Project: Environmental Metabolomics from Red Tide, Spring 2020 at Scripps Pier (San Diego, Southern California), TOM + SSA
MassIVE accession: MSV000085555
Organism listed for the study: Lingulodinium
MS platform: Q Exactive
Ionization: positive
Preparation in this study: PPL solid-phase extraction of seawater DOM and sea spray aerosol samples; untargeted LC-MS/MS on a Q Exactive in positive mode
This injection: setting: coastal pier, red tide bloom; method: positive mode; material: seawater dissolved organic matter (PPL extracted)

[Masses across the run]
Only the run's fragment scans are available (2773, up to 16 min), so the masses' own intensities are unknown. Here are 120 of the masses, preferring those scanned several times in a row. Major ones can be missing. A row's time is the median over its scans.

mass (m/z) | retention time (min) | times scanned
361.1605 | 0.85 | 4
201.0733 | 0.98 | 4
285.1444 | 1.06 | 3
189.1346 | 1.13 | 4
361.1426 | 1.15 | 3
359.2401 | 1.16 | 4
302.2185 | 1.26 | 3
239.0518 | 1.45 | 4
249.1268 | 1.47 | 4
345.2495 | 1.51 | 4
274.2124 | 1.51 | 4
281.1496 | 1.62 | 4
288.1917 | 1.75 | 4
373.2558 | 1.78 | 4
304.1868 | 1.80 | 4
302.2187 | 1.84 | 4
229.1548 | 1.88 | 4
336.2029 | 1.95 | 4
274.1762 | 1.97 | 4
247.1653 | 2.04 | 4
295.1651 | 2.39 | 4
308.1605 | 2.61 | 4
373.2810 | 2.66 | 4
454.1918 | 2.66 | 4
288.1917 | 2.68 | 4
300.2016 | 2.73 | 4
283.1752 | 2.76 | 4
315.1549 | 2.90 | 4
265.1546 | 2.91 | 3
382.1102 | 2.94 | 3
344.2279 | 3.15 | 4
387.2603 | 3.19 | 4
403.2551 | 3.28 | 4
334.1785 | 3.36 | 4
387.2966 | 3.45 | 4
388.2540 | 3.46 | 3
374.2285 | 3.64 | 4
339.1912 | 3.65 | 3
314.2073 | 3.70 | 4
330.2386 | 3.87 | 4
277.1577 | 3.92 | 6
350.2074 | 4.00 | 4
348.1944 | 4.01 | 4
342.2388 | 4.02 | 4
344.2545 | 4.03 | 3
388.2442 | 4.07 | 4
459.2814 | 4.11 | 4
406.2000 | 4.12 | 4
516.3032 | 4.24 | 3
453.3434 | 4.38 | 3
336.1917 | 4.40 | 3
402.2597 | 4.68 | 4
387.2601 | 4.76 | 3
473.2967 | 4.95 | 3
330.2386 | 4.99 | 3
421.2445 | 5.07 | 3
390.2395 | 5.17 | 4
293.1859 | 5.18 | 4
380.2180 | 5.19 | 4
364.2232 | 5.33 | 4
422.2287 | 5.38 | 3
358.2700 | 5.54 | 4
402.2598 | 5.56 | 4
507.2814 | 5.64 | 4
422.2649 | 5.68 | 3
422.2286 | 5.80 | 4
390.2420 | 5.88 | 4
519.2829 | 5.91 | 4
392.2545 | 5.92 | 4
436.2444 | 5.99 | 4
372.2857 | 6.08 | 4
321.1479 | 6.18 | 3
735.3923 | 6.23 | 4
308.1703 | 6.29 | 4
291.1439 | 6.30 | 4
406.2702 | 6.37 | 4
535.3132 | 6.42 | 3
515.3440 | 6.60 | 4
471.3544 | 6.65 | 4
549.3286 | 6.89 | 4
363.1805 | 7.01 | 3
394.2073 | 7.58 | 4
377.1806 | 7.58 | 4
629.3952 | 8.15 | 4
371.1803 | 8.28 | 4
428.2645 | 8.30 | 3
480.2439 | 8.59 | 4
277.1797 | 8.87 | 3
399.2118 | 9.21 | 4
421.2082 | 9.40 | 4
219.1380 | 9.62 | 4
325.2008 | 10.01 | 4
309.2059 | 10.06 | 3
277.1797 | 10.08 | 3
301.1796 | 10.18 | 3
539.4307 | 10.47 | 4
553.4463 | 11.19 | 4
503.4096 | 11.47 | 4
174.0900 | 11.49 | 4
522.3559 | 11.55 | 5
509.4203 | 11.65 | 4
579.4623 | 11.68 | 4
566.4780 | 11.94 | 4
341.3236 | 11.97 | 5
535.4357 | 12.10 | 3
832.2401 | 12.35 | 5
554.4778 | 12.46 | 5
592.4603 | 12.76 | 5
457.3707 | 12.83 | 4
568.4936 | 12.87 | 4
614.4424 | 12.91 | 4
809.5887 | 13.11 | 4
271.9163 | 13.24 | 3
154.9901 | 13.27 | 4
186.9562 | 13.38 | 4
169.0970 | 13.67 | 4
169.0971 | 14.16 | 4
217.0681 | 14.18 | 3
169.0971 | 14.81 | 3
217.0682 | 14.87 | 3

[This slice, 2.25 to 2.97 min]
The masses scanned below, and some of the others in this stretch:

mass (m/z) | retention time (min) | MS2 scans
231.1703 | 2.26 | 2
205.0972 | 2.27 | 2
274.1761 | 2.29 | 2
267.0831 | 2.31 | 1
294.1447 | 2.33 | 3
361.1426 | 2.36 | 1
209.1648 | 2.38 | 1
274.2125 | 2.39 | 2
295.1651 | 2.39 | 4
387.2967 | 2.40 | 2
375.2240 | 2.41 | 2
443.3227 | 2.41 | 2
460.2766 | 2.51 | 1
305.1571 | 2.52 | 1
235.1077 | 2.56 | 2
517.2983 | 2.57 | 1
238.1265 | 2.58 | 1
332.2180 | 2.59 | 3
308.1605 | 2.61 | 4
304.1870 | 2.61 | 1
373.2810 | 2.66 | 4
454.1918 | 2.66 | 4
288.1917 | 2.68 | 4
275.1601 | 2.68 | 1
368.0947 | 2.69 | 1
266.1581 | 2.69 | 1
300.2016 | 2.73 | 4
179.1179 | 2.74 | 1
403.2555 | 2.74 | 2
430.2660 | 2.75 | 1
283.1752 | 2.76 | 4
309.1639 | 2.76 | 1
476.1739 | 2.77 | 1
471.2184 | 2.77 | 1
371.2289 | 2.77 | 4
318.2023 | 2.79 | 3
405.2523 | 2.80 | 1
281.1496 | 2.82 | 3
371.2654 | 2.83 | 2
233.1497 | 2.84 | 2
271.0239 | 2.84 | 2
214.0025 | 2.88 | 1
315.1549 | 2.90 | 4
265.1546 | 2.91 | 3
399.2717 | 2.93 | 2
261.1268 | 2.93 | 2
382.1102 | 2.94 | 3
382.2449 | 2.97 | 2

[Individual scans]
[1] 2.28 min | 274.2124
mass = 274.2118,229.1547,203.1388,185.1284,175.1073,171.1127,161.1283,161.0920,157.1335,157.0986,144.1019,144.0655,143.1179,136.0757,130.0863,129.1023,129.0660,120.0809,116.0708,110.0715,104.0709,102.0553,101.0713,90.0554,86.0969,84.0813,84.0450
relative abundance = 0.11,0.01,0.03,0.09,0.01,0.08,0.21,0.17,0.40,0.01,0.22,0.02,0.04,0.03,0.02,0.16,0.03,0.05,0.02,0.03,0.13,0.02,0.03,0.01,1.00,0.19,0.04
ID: The ion is C13H28N3O3+. Estimated probability 1.00. Likely class: Carboxylic acids and derivatives.
Annotated peaks:
- 84.0813 = C5H10N+
- 86.0969 = C5H12N+
- 104.0709 = C4H10NO2+
- 129.1023 = C6H13N2O+
- 144.1019 = C7H14NO2+
- 157.1335 = C8H17N2O+
- 161.0920 = C6H13N2O3+
- 161.1283 = C7H17N2O2+
- 171.1127 = C8H15N2O2+
- 185.1284 = C9H17N2O2+ loss of C4H11NO
- 274.2118 = precursor

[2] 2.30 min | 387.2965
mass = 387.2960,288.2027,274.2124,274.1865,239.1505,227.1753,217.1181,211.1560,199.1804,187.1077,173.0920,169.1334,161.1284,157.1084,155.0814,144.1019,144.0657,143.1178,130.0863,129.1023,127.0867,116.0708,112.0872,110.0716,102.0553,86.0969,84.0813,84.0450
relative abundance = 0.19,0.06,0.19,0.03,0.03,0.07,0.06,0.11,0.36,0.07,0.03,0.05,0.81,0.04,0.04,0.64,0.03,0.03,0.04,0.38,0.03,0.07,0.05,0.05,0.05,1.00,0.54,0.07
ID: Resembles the [M+H]+ spectrum of isoleucylisoleucyllysine (CCC(C)C(N)C(=O)NC(C(=O)NC(CCCCN)C(=O)O)C(C)CC, m/z 373.2809); the precursor differs by +CH2. Ion C19H39N4O4+, neutral C19H38N4O4. Likely change: one more CH2 (methylated form or homolog). The link is tentative.
Annotated peaks:
- 84.0450 = C4H6NO+
- 84.0813 = C5H10N+
- 86.0969 = C5H12N+
- 102.0553 = C4H8NO2+
- 110.0716 = C5H8N3+
- 116.0708 = C5H10NO2+
- 129.1023 = C6H13N2O+
- 130.0863 = C6H12NO2+
- 143.1178 = C7H15N2O+
- 144.0657 = C6H10NO3+
- 144.1019 = C7H14NO2+
- 161.1284 = C7H17N2O2+
- 199.1804 = C11H23N2O+
- 227.1753 = C12H23N2O2+
- 274.2124 = C13H28N3O3+
- 387.2960 = precursor

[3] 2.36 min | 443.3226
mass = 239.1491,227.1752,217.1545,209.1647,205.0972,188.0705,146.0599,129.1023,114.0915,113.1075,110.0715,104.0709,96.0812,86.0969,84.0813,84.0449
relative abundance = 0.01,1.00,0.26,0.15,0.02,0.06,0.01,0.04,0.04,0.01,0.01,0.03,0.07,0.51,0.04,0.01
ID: C22H43N4O5+; most likely C22H42N4O5 as [M+H]+. No structure assigned. Estimated probability 0.75.
Annotated peaks:
- 84.0813 = C5H10N+
- 86.0969 = C5H12N+
- 96.0812 = C6H10N+
- 188.0705 = C11H10NO2+
- 209.1647 = C12H21N2O+
- 217.1545 = C10H21N2O3+
- 227.1752 = C12H23N2O2+

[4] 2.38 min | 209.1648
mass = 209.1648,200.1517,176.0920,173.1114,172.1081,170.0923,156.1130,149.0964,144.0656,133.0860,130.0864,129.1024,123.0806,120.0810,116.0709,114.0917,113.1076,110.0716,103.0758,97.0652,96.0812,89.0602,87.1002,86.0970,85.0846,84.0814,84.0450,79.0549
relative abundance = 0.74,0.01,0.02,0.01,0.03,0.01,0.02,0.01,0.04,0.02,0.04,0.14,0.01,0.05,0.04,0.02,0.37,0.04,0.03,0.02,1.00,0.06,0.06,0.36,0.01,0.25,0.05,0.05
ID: The ion is C12H21N2O+. Estimated probability 0.94.
Annotated peaks:
- 79.0549 = C6H7+
- 84.0450 = C4H6NO+
- 84.0814 = C5H10N+
- 86.0970 = C5H12N+
- 96.0812 = C6H10N+
- 113.1076 = C6H13N2+ loss of C6H8O
- 129.1024 = C6H13N2O+ loss of C6H8
- 209.1648 = precursor

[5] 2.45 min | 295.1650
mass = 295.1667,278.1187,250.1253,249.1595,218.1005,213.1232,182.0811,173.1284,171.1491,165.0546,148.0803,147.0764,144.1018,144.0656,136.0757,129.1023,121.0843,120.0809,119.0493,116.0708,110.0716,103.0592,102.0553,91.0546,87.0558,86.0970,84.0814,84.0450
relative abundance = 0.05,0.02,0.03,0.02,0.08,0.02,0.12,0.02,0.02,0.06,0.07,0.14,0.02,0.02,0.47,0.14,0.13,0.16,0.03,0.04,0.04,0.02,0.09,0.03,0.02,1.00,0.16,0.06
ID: H-Leu-Tyr-OH, CC(C)CC(N)C(=O)NC(Cc1ccc(O)cc1)C(=O)O or a close isomer (C15H22N2O4, [M+H]+). Estimated probability 0.93. Likely class: Carboxylic acids and derivatives.
Structure candidates for C15H22N2O4 [M+H]+, most likely first:
- H-Leu-Tyr-OH, CC(C)CC(N)C(=O)NC(Cc1ccc(O)cc1)C(=O)O: 44%
- Ile-Tyr, CCC(C)C(N)C(=O)NC(Cc1ccc(O)cc1)C(=O)O: 7%
- none of these: 49%
Annotated peaks:
- 84.0450 = C4H6NO+
- 84.0814 = C5H10N+
- 86.0970 = C5H12N+
- 102.0553 = C4H8NO2+
- 129.1023 = C6H13N2O+
- 136.0757 = C8H10NO+
- 147.0764 = C5H11N2O3+
- 165.0546 = C9H9O3+
- 182.0811 = C9H12NO3+
- 295.1667 = precursor

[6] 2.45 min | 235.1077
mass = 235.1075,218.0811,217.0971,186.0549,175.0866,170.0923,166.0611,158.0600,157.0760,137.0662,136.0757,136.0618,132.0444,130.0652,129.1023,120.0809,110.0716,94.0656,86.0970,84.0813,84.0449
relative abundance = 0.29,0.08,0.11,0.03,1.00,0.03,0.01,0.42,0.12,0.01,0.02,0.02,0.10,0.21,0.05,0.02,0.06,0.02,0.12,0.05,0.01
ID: C12H15N2O3+; most likely C12H14N2O3 as [M+H]+. No structure assigned. Estimated probability 0.91.
Structure candidates for C12H14N2O3 [M+H]+, most likely first:
- COC(=O)C(N)CC1C(=O)Nc2ccccc21 (in silico): 15%
- COC(=O)CC1c2ccccc2NC(=O)C1N: 5%
- COC(=O)C1CC2c3ccccc3NOC2N1: 5%
- COC(=O)C1CC2(O)c3ccccc3NC2N1: 5%
- none of these: 70%
Annotated peaks:
- 84.0813 = C5H10N+
- 130.0652 = C9H8N+
- 132.0444 = C8H6NO+
- 157.0760 = C10H9N2+ loss of C2H6O3
- 158.0600 = C10H8NO+ loss of C2H7NO2
- 175.0866 = C10H11N2O+ loss of C2H4O2
- 217.0971 = C12H13N2O2+ loss of H2O
- 218.0811 = C12H12NO3+ loss of NH3
- 235.1075 = precursor

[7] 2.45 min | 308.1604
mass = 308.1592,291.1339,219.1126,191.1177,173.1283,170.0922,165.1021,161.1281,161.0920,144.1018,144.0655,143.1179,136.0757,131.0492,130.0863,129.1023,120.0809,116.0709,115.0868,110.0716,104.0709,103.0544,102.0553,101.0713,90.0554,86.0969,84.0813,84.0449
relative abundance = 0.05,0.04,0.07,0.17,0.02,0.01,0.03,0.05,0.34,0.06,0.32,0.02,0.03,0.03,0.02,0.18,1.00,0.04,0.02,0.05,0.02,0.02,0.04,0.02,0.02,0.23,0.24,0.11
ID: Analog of Phe-Gln (NC(=O)CCC(NC(=O)C(N)Cc1ccccc1)C(=O)O); mass difference +14.0157, +CH2. Formula C15H21N3O4, [M+H]+. The formula is firmer than the structure.
Annotated peaks:
- 84.0449 = C4H6NO+
- 84.0813 = C5H10N+
- 86.0969 = C5H12N+
- 90.0554 = C3H8NO2+
- 101.0713 = C4H9N2O+
- 104.0709 = C4H10NO2+
- 115.0868 = C5H11N2O+
- 129.1023 = C6H13N2O+
- 130.0863 = C6H12NO2+
- 131.0492 = C9H7O+
- 143.1179 = C7H15N2O+
- 144.0655 = C6H10NO3+
- 144.1018 = C7H14NO2+
- 161.0920 = C6H13N2O3+
- 161.1281 = C7H17N2O2+
- 165.1021 = C9H13N2O+
- 191.1177 = C11H15N2O+
- 219.1126 = C12H15N2O2+ loss of C3H7NO2
- 291.1339 = C15H19N2O4+ loss of NH3
- 308.1592 = precursor

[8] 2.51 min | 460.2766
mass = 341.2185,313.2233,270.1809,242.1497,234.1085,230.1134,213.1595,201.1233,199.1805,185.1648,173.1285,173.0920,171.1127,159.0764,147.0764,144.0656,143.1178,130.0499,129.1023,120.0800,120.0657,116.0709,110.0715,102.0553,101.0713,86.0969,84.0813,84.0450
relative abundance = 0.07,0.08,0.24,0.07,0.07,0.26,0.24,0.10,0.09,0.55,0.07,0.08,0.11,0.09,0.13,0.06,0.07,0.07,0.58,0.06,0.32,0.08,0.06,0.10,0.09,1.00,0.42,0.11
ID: C20H38N5O7+; most likely C20H37N5O7 as [M+H]+. No structure assigned. Estimated probability 0.97.
Annotated peaks:
- 84.0450 = C4H6NO+
- 84.0813 = C5H10N+
- 86.0969 = C5H12N+
- 101.0713 = C4H9N2O+
- 102.0553 = C4H8NO2+
- 110.0715 = C5H8N3+
- 116.0709 = C5H10NO2+
- 129.1023 = C6H13N2O+
- 130.0499 = C5H8NO3+
- 143.1178 = C7H15N2O+
- 144.0656 = C6H10NO3+
- 147.0764 = C5H11N2O3+
- 159.0764 = C6H11N2O3+
- 171.1127 = C8H15N2O2+
- 173.0920 = C7H13N2O3+
- 173.1285 = C8H17N2O2+
- 185.1648 = C10H21N2O+
- 199.1805 = C11H23N2O+
- 201.1233 = C9H17N2O3+
- 213.1595 = C11H21N2O2+
- 230.1134 = C9H16N3O4+
- 234.1085 = C8H16N3O5+
- 242.1497 = C11H20N3O3+
- 270.1809 = C13H24N3O3+
- 313.2233 = C15H29N4O3+
- 341.2185 = C16H29N4O4+

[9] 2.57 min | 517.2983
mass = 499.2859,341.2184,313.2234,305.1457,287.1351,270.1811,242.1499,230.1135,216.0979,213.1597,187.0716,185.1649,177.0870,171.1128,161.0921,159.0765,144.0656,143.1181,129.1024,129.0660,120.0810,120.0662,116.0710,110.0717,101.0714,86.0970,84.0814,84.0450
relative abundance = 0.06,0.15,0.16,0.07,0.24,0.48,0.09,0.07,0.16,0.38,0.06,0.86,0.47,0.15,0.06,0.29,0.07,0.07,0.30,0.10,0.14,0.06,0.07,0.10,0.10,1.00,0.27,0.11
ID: C22H41N6O8+; most likely C22H40N6O8 as [M+H]+. No structure assigned. Estimated probability 0.99. Likely class: Carboxylic acids and derivatives.
Annotated peaks:
- 84.0450 = C4H6NO+
- 84.0814 = C5H10N+
- 86.0970 = C5H12N+
- 101.0714 = C4H9N2O+
- 110.0717 = C5H8N3+
- 116.0710 = C5H10NO2+
- 129.0660 = C5H9N2O2+
- 129.1024 = C6H13N2O+
- 143.1181 = C7H15N2O+
- 144.0656 = C6H10NO3+
- 159.0765 = C6H11N2O3+
- 161.0921 = C6H13N2O3+
- 171.1128 = C8H15N2O2+
- 177.0870 = C6H13N2O4+
- 185.1649 = C10H21N2O+
- 187.0716 = C7H11N2O4+
- 213.1597 = C11H21N2O2+
- 216.0979 = C8H14N3O4+
- 230.1135 = C9H16N3O4+
- 242.1499 = C11H20N3O3+
- 270.1811 = C13H24N3O3+
- 287.1351 = C11H19N4O5+
- 305.1457 = C11H21N4O6+
- 313.2234 = C15H29N4O3+

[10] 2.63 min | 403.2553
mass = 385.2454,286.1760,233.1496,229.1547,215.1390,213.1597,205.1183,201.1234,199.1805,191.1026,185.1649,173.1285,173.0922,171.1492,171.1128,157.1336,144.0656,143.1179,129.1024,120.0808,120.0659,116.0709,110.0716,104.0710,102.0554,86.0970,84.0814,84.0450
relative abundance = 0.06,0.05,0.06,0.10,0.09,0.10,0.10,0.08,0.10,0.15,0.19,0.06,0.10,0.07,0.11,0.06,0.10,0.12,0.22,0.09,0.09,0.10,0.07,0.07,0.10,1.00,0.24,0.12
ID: C18H35N4O6+; most likely C18H34N4O6 as [M+H]+. No structure assigned. Estimated probability 0.95.
Annotated peaks:
- 84.0450 = C4H6NO+
- 84.0814 = C5H10N+
- 86.0970 = C5H12N+
- 102.0554 = C4H8NO2+
- 104.0710 = C4H10NO2+
- 110.0716 = C5H8N3+
- 116.0709 = C5H10NO2+
- 129.1024 = C6H13N2O+
- 143.1179 = C7H15N2O+
- 144.0656 = C6H10NO3+
- 157.1336 = C8H17N2O+
- 171.1128 = C8H15N2O2+
- 171.1492 = C9H19N2O+
- 173.0922 = C7H13N2O3+
- 173.1285 = C8H17N2O2+
- 185.1649 = C10H21N2O+
- 191.1026 = C7H15N2O4+
- 199.1805 = C11H23N2O+
- 201.1234 = C9H17N2O3+
- 205.1183 = C8H17N2O4+
- 213.1597 = C11H21N2O2+
- 215.1390 = C10H19N2O3+
- 229.1547 = C11H21N2O3+
- 233.1496 = C10H21N2O4+
- 286.1760 = C13H24N3O4+
- 385.2454 = C18H33N4O5+ loss of H2O

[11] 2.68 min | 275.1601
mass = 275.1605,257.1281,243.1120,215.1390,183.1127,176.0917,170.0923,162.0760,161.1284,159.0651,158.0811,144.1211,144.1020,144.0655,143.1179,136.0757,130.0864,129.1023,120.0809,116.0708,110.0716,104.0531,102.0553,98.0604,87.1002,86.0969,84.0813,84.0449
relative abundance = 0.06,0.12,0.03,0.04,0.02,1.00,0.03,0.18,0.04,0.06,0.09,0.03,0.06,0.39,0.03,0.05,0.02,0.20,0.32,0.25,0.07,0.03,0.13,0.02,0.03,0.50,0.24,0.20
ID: C12H23N2O5+; most likely C12H22N2O5 as [M+H]+. No structure assigned. Estimated probability 0.99.
Annotated peaks:
- 84.0449 = C4H6NO+
- 84.0813 = C5H10N+
- 86.0969 = C5H12N+
- 102.0553 = C4H8NO2+
- 116.0708 = C5H10NO2+
- 129.1023 = C6H13N2O+
- 136.0757 = C8H10NO+
- 144.0655 = C6H10NO3+
- 144.1020 = C7H14NO2+
- 158.0811 = C7H12NO3+
- 159.0651 = C7H11O4+
- 161.1284 = C7H17N2O2+
- 162.0760 = C6H12NO4+
- 176.0917 = C7H14NO4+ loss of C5H9NO
- 275.1605 = precursor

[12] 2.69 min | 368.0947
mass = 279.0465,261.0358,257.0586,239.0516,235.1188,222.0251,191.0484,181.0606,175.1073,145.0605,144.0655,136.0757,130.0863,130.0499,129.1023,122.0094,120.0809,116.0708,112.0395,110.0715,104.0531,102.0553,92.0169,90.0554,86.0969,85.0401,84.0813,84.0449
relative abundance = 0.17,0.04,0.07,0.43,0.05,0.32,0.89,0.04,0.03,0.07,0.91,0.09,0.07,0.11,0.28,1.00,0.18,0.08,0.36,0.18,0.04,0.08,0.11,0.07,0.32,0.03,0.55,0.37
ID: C12H22N3O6S2+; most likely C12H21N3O6S2 as [M+H]+. No structure assigned. Estimated probability 0.76.
Annotated peaks:
- 84.0449 = C4H6NO+
- 84.0813 = C5H10N+
- 86.0969 = C5H12N+
- 90.0554 = C3H8NO2+
- 92.0169 = C2H6NOS+
- 102.0553 = C4H8NO2+
- 110.0715 = C5H8N3+
- 112.0395 = C5H6NO2+
- 116.0708 = C5H10NO2+
- 129.1023 = C6H13N2O+
- 130.0499 = C5H8NO3+
- 130.0863 = C6H12NO2+
- 136.0757 = C8H10NO+
- 144.0655 = C6H10NO3+
- 145.0605 = C5H9N2O3+
- 191.0484 = C6H11N2O3S+
- 222.0251 = C7H12NO3S2+
- 235.1188 = C10H19O6+
- 239.0516 = C7H15N2O3S2+
- 257.0586 = C10H13N2O4S+
- 279.0465 = C9H15N2O4S2+ loss of C3H7NO2

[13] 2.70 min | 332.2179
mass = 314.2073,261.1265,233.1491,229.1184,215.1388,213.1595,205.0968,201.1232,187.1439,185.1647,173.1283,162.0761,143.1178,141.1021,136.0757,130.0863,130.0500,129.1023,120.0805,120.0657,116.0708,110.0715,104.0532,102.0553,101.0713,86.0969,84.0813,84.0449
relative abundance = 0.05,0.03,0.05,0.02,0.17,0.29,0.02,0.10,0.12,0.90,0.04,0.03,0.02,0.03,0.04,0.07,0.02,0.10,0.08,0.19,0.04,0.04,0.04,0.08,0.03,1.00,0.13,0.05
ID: C15H30N3O5+; most likely C15H29N3O5 as [M+H]+. No structure assigned. Estimated probability 0.96.
Structure candidates for C15H29N3O5 [M+H]+, most likely first:
- Leu-Val-Thr, CC(C)CC(N)C(=O)NC(C(=O)NC(C(=O)O)C(C)O)C(C)C: 9%
- Val-Leu-Thr, CC(C)CC(NC(=O)C(N)C(C)C)C(=O)NC(C(=O)O)C(C)O: 5%
- Ile-Val-Thr, CCC(C)C(N)C(=O)NC(C(=O)NC(C(=O)O)C(C)O)C(C)C: 4%
- none of these: 82%
Annotated peaks:
- 84.0449 = C4H6NO+
- 84.0813 = C5H10N+
- 86.0969 = C5H12N+
- 102.0553 = C4H8NO2+
- 110.0715 = C5H8N3+
- 129.1023 = C6H13N2O+
- 130.0863 = C6H12NO2+
- 185.1647 = C10H21N2O+
- 187.1439 = C9H19N2O2+
- 201.1232 = C9H17N2O3+
- 213.1595 = C11H21N2O2+
- 215.1388 = C10H19N2O3+
- 233.1491 = C10H21N2O4+ loss of C5H9NO
- 314.2073 = C15H28N3O4+ loss of H2O

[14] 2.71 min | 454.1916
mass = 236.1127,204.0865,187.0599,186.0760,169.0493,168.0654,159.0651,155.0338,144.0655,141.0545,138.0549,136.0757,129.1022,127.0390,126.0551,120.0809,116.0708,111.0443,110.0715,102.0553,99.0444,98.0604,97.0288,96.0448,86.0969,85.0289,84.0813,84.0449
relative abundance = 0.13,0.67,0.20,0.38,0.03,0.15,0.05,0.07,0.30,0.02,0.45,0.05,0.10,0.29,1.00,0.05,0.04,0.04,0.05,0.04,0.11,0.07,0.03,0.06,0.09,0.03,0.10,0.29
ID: The ion is C18H32NO12+. Estimated probability 1.00.
Annotated peaks:
- 84.0449 = C4H6NO+
- 84.0813 = C5H10N+
- 86.0969 = C5H12N+
- 96.0448 = C5H6NO+
- 98.0604 = C5H8NO+
- 99.0444 = C5H7O2+
- 116.0708 = C5H10NO2+
- 126.0551 = C6H8NO2+
- 127.0390 = C6H7O3+
- 136.0757 = C8H10NO+
- 138.0549 = C7H8NO2+
- 144.0655 = C6H10NO3+
- 155.0338 = C7H7O4+
- 159.0651 = C7H11O4+
- 168.0654 = C8H10NO3+
- 186.0760 = C8H12NO4+
- 187.0599 = C8H11O5+
- 204.0865 = C8H14NO5+
- 236.1127 = C9H18NO6+

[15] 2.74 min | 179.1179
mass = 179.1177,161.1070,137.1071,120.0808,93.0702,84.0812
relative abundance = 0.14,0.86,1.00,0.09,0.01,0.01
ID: The ion is C10H15N2O+. Estimated probability 1.00. Likely class: Benzene and substituted derivatives.
Annotated peaks:
- 137.1071 = C8H13N2+ loss of C2H2O
- 161.1070 = C10H13N2+ loss of H2O
- 179.1177 = precursor

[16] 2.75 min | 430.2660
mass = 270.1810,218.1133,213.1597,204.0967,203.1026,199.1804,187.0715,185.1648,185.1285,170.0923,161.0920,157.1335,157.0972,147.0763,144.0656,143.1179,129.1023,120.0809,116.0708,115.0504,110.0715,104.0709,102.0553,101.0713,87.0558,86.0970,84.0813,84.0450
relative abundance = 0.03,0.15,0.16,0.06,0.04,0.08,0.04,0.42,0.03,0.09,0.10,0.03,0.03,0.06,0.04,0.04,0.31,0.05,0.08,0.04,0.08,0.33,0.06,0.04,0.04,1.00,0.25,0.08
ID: C19H36N5O6+; most likely C19H35N5O6 as [M+H]+. No structure assigned. Estimated probability 0.82.
Annotated peaks:
- 84.0450 = C4H6NO+
- 84.0813 = C5H10N+
- 86.0970 = C5H12N+
- 87.0558 = C3H7N2O+
- 102.0553 = C4H8NO2+
- 104.0709 = C4H10NO2+
- 110.0715 = C5H8N3+
- 115.0504 = C4H7N2O2+
- 116.0708 = C5H10NO2+
- 129.1023 = C6H13N2O+
- 144.0656 = C6H10NO3+
- 147.0763 = C5H11N2O3+
- 161.0920 = C6H13N2O3+
- 170.0923 = C7H12N3O2+
- 185.1648 = C10H21N2O+
- 187.0715 = C7H11N2O4+
- 199.1804 = C11H23N2O+
- 203.1026 = C8H15N2O4+
- 213.1597 = C11H21N2O2+
- 218.1133 = C8H16N3O4+

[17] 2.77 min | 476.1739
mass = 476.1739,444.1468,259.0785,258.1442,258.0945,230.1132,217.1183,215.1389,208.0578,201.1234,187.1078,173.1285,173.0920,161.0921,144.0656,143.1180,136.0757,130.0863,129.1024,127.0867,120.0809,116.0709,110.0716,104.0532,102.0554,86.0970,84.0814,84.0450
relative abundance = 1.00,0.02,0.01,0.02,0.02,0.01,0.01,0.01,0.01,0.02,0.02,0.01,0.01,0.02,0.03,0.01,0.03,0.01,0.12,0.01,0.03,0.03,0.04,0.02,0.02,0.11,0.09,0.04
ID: C18H31NNaO12+; most likely C18H31NO12 as [M+Na]+. No structure assigned. Another ion of the same compound would help confirm this. Estimated probability 0.91.
Annotated peaks:
- 84.0450 = C4H6NO+
- 84.0814 = C5H10N+
- 86.0970 = C5H12N+
- 102.0554 = C4H8NO2+
- 116.0709 = C5H10NO2+
- 130.0863 = C6H12NO2+
- 136.0757 = C8H10NO+
- 144.0656 = C6H10NO3+
- 208.0578 = C8H11NNaO4+
- 258.0945 = C9H17NNaO6+
- 259.0785 = C9H16NaO7+
- 444.1468 = C17H27NNaO11+ loss of CH4O
- 476.1739 = precursor

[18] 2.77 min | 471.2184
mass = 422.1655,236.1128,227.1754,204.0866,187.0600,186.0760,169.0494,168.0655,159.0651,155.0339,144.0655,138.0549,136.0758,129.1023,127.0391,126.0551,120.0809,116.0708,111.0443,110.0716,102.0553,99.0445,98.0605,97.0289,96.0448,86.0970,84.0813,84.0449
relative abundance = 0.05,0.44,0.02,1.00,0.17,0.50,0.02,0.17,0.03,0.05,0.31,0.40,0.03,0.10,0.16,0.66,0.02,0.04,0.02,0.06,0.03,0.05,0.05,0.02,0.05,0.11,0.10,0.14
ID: Appears at about the same time as scan 17, and together they fit one molecule, C18H31NO12, as [M+Na]+ there and [M+NH4]+ here. So this ion is probably C18H35N2O12+.
Annotated peaks:
- 84.0449 = C4H6NO+
- 84.0813 = C5H10N+
- 86.0970 = C5H12N+
- 96.0448 = C5H6NO+
- 98.0605 = C5H8NO+
- 99.0445 = C5H7O2+
- 126.0551 = C6H8NO2+
- 127.0391 = C6H7O3+
- 129.1023 = C6H13N2O+
- 138.0549 = C7H8NO2+
- 144.0655 = C6H10NO3+
- 155.0339 = C7H7O4+
- 168.0655 = C8H10NO3+
- 186.0760 = C8H12NO4+
- 187.0600 = C8H11O5+
- 204.0866 = C8H14NO5+
- 236.1128 = C9H18NO6+
- 422.1655 = C17H28NO11+

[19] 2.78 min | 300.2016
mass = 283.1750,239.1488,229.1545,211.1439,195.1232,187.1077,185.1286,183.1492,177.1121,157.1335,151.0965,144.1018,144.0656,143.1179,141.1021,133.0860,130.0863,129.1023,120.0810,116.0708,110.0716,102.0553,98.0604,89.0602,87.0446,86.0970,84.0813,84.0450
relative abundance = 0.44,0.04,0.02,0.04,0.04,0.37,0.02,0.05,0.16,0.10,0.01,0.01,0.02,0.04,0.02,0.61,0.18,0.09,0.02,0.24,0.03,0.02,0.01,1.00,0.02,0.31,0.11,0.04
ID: The ion is C12H30NO7+. Estimated probability 1.00.
Annotated peaks:
- 89.0602 = C4H9O2+
- 133.0860 = C6H13O3+
- 283.1750 = C12H27O7+ loss of NH3

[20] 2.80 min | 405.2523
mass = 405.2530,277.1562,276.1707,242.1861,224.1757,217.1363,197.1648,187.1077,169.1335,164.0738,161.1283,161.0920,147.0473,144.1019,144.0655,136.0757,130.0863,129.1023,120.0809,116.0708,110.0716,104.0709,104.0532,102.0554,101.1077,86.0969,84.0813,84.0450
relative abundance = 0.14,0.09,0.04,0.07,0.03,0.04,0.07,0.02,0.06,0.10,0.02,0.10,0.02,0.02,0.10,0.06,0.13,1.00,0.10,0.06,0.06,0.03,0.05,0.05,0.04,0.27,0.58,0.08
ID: C18H37N4O4S+; most likely C18H36N4O4S as [M+H]+. No structure assigned. Estimated probability 0.98.
Annotated peaks:
- 84.0450 = C4H6NO+
- 84.0813 = C5H10N+
- 86.0969 = C5H12N+
- 102.0554 = C4H8NO2+
- 104.0532 = C4H10NS+
- 110.0716 = C5H8N3+
- 116.0708 = C5H10NO2+
- 129.1023 = C6H13N2O+
- 130.0863 = C6H12NO2+
- 136.0757 = C8H10NO+
- 144.0655 = C6H10NO3+
- 161.0920 = C6H13N2O3+
- 164.0738 = C6H14NO2S+
- 169.1335 = C9H17N2O+
- 197.1648 = C11H21N2O+
- 217.1363 = C10H21N2OS+
- 242.1861 = C12H24N3O2+
- 405.2530 = precursor

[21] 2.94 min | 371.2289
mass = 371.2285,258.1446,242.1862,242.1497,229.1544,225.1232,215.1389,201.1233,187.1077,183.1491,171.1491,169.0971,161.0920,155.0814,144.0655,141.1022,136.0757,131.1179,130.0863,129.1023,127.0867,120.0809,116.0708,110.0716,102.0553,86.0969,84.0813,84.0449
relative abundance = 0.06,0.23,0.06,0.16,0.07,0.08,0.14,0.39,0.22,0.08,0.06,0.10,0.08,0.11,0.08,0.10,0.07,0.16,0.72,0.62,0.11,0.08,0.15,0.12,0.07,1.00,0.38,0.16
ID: Ion formula probably C17H31N4O5+. Estimated probability 0.59.
Annotated peaks:
- 84.0449 = C4H6NO+
- 84.0813 = C5H10N+
- 86.0969 = C5H12N+
- 102.0553 = C4H8NO2+
- 110.0716 = C5H8N3+
- 116.0708 = C5H10NO2+
- 127.0867 = C6H11N2O+
- 129.1023 = C6H13N2O+
- 130.0863 = C6H12NO2+
- 131.1179 = C6H15N2O+
- 136.0757 = C8H10NO+
- 141.1022 = C7H13N2O+
- 144.0655 = C6H10NO3+
- 155.0814 = C7H11N2O2+
- 161.0920 = C6H13N2O3+
- 169.0971 = C8H13N2O2+
- 171.1491 = C9H19N2O+
- 183.1491 = C10H19N2O+
- 187.1077 = C8H15N2O3+
- 201.1233 = C9H17N2O3+
- 215.1389 = C10H19N2O3+
- 225.1232 = C11H17N2O3+
- 229.1544 = C11H21N2O3+
- 242.1497 = C11H20N3O3+
- 242.1862 = C12H24N3O2+
- 258.1446 = C11H20N3O4+
- 371.2285 = precursor

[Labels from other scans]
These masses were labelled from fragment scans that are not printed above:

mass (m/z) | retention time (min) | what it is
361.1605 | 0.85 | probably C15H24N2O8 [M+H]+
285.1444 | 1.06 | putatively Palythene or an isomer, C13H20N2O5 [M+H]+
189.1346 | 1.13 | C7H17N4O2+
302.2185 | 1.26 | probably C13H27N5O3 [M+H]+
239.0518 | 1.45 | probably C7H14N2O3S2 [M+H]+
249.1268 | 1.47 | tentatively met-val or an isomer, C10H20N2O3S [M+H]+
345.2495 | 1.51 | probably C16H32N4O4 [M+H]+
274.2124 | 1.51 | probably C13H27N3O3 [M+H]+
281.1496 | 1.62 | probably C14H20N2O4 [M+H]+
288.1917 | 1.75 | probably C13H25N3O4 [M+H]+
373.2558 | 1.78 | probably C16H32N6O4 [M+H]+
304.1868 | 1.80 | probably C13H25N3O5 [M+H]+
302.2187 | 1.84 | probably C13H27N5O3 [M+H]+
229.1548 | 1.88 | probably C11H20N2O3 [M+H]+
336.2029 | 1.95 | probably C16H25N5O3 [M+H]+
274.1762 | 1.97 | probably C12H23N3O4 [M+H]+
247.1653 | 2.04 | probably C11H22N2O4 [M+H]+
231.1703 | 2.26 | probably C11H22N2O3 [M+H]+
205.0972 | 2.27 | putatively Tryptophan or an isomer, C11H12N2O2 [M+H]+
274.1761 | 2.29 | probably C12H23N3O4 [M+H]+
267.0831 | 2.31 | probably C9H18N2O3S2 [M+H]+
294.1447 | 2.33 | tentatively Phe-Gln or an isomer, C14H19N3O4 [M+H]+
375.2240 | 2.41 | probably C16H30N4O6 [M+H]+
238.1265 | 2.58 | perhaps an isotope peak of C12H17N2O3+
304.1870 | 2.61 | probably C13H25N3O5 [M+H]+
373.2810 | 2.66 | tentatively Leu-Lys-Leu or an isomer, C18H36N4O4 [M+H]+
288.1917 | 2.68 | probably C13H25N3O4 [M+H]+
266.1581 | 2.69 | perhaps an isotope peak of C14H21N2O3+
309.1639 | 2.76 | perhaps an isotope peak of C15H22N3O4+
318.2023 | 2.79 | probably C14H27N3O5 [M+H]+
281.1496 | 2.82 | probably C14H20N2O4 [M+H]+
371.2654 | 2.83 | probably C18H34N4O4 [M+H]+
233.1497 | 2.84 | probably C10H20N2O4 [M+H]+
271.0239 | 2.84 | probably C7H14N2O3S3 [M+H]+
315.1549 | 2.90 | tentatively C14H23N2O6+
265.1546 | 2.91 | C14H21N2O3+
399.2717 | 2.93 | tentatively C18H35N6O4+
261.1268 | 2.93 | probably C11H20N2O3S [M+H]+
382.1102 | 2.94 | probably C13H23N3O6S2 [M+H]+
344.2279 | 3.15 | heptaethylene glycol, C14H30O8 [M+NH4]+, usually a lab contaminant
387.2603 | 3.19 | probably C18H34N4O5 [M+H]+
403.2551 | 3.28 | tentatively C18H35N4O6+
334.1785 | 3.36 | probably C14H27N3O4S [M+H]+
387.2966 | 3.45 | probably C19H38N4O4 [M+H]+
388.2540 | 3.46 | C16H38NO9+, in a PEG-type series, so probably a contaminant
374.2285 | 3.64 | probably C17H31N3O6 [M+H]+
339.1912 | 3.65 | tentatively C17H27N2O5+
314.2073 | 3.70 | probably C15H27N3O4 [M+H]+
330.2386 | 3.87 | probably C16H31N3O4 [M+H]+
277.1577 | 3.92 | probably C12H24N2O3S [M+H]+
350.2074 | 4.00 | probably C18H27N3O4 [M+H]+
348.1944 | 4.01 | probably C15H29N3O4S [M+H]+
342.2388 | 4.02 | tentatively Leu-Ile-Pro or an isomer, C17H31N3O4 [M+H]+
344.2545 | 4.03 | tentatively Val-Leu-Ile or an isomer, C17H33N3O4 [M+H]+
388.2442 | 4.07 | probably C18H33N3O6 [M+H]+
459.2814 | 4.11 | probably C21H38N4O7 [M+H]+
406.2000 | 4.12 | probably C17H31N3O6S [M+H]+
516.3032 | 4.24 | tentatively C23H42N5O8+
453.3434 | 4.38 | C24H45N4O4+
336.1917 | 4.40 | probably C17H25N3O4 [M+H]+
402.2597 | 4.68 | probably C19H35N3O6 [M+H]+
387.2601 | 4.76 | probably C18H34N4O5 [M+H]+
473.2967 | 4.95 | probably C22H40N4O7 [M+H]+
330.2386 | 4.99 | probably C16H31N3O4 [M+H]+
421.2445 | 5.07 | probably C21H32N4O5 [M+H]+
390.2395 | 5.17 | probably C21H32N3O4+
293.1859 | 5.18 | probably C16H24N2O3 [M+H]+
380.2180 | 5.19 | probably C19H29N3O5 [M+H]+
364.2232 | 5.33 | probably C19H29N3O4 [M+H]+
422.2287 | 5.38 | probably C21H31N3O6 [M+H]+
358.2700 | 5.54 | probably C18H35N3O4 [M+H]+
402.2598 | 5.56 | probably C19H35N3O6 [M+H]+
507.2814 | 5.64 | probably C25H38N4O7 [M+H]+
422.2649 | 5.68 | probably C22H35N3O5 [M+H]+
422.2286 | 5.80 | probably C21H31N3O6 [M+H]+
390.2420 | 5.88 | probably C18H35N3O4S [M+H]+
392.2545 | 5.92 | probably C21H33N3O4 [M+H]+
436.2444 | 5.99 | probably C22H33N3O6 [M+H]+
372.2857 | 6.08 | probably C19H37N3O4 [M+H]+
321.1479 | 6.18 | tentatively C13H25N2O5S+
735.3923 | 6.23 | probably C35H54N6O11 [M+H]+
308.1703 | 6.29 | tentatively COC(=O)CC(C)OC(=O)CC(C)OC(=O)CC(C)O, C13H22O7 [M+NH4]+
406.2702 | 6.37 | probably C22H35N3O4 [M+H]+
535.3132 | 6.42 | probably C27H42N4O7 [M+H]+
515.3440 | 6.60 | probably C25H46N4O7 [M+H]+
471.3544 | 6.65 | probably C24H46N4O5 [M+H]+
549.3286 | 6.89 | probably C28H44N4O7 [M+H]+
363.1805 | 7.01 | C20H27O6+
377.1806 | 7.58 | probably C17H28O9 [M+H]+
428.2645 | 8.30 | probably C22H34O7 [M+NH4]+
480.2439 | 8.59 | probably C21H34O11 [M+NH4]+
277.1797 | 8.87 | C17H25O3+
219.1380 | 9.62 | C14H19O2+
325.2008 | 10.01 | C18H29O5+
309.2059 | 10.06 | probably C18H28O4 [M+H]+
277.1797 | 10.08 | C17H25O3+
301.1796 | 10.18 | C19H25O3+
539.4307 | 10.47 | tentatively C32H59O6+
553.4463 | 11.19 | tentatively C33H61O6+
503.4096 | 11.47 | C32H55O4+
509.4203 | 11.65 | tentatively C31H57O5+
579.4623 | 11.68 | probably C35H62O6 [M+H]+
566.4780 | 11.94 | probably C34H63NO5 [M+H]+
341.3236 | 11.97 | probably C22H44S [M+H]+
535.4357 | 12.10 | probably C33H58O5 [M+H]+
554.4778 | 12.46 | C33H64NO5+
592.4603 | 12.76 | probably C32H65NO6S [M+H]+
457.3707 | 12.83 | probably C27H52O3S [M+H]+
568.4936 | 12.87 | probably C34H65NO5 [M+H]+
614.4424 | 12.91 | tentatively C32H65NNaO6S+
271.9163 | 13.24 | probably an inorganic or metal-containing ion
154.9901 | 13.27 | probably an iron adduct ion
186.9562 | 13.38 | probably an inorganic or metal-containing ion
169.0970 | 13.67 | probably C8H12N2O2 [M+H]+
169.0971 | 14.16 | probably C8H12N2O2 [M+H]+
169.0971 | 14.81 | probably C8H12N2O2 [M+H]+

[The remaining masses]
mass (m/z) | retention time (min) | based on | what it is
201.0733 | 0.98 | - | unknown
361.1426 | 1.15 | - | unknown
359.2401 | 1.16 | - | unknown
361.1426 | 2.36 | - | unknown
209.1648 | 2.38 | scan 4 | C12H21N2O+
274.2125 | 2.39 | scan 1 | C13H28N3O3+
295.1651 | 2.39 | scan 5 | H-Leu-Tyr-OH or an isomer, C15H22N2O4 [M+H]+
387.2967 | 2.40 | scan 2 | probably C19H38N4O4 [M+H]+
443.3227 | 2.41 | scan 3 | probably C22H42N4O5 [M+H]+
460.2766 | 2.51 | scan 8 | probably C20H37N5O7 [M+H]+
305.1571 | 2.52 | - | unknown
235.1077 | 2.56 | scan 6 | probably C12H14N2O3 [M+H]+
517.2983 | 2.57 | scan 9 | probably C22H40N6O8 [M+H]+
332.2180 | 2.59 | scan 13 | probably C15H29N3O5 [M+H]+
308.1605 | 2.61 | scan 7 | probably C15H21N3O4 [M+H]+
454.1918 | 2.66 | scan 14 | C18H32NO12+
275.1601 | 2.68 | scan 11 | probably C12H22N2O5 [M+H]+
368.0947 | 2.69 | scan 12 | probably C12H21N3O6S2 [M+H]+
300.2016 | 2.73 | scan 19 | C12H30NO7+, in a PEG-type series, so probably a contaminant
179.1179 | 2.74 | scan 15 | C10H15N2O+
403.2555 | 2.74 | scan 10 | probably C18H34N4O6 [M+H]+
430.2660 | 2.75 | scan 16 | probably C19H35N5O6 [M+H]+
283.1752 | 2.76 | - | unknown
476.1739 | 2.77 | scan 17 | probably C18H31NO12 [M+Na]+
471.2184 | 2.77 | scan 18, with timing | probably [M+NH4]+ of the molecule that gives 476.1739 (C18H31NO12)
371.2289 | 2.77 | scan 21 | tentatively C17H31N4O5+
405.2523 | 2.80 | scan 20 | probably C18H36N4O4S [M+H]+
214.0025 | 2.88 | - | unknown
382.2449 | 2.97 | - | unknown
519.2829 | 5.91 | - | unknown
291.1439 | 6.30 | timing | probably [M+H]+ of the molecule that gives 308.1703 (tentatively COC(=O)CC(C)OC(=O)CC(C)OC(=O)CC(C)O)
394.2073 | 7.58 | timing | probably [M+NH4]+ of the molecule that gives 377.1806 (C17H28O9)
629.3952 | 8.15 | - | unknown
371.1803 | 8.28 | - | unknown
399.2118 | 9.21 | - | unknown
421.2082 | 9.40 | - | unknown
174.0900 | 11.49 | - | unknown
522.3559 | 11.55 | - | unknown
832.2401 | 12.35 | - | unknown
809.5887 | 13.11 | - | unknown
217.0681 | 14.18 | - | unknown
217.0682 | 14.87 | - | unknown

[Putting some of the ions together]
- At 2.77 min, 2 masses probably come from one molecule, C18H31NO12: 476.1739 [M+Na]+ and 471.2184 [M+NH4]+.
- At 6.29 min, 2 masses probably come from one molecule, tentatively COC(=O)CC(C)OC(=O)CC(C)OC(=O)CC(C)O (C13H22O7): 308.1703 [M+NH4]+ and 291.1439 [M+H]+.
- At 7.58 min, 2 masses probably come from one molecule, C17H28O9: 377.1806 [M+H]+ and 394.2073 [M+NH4]+.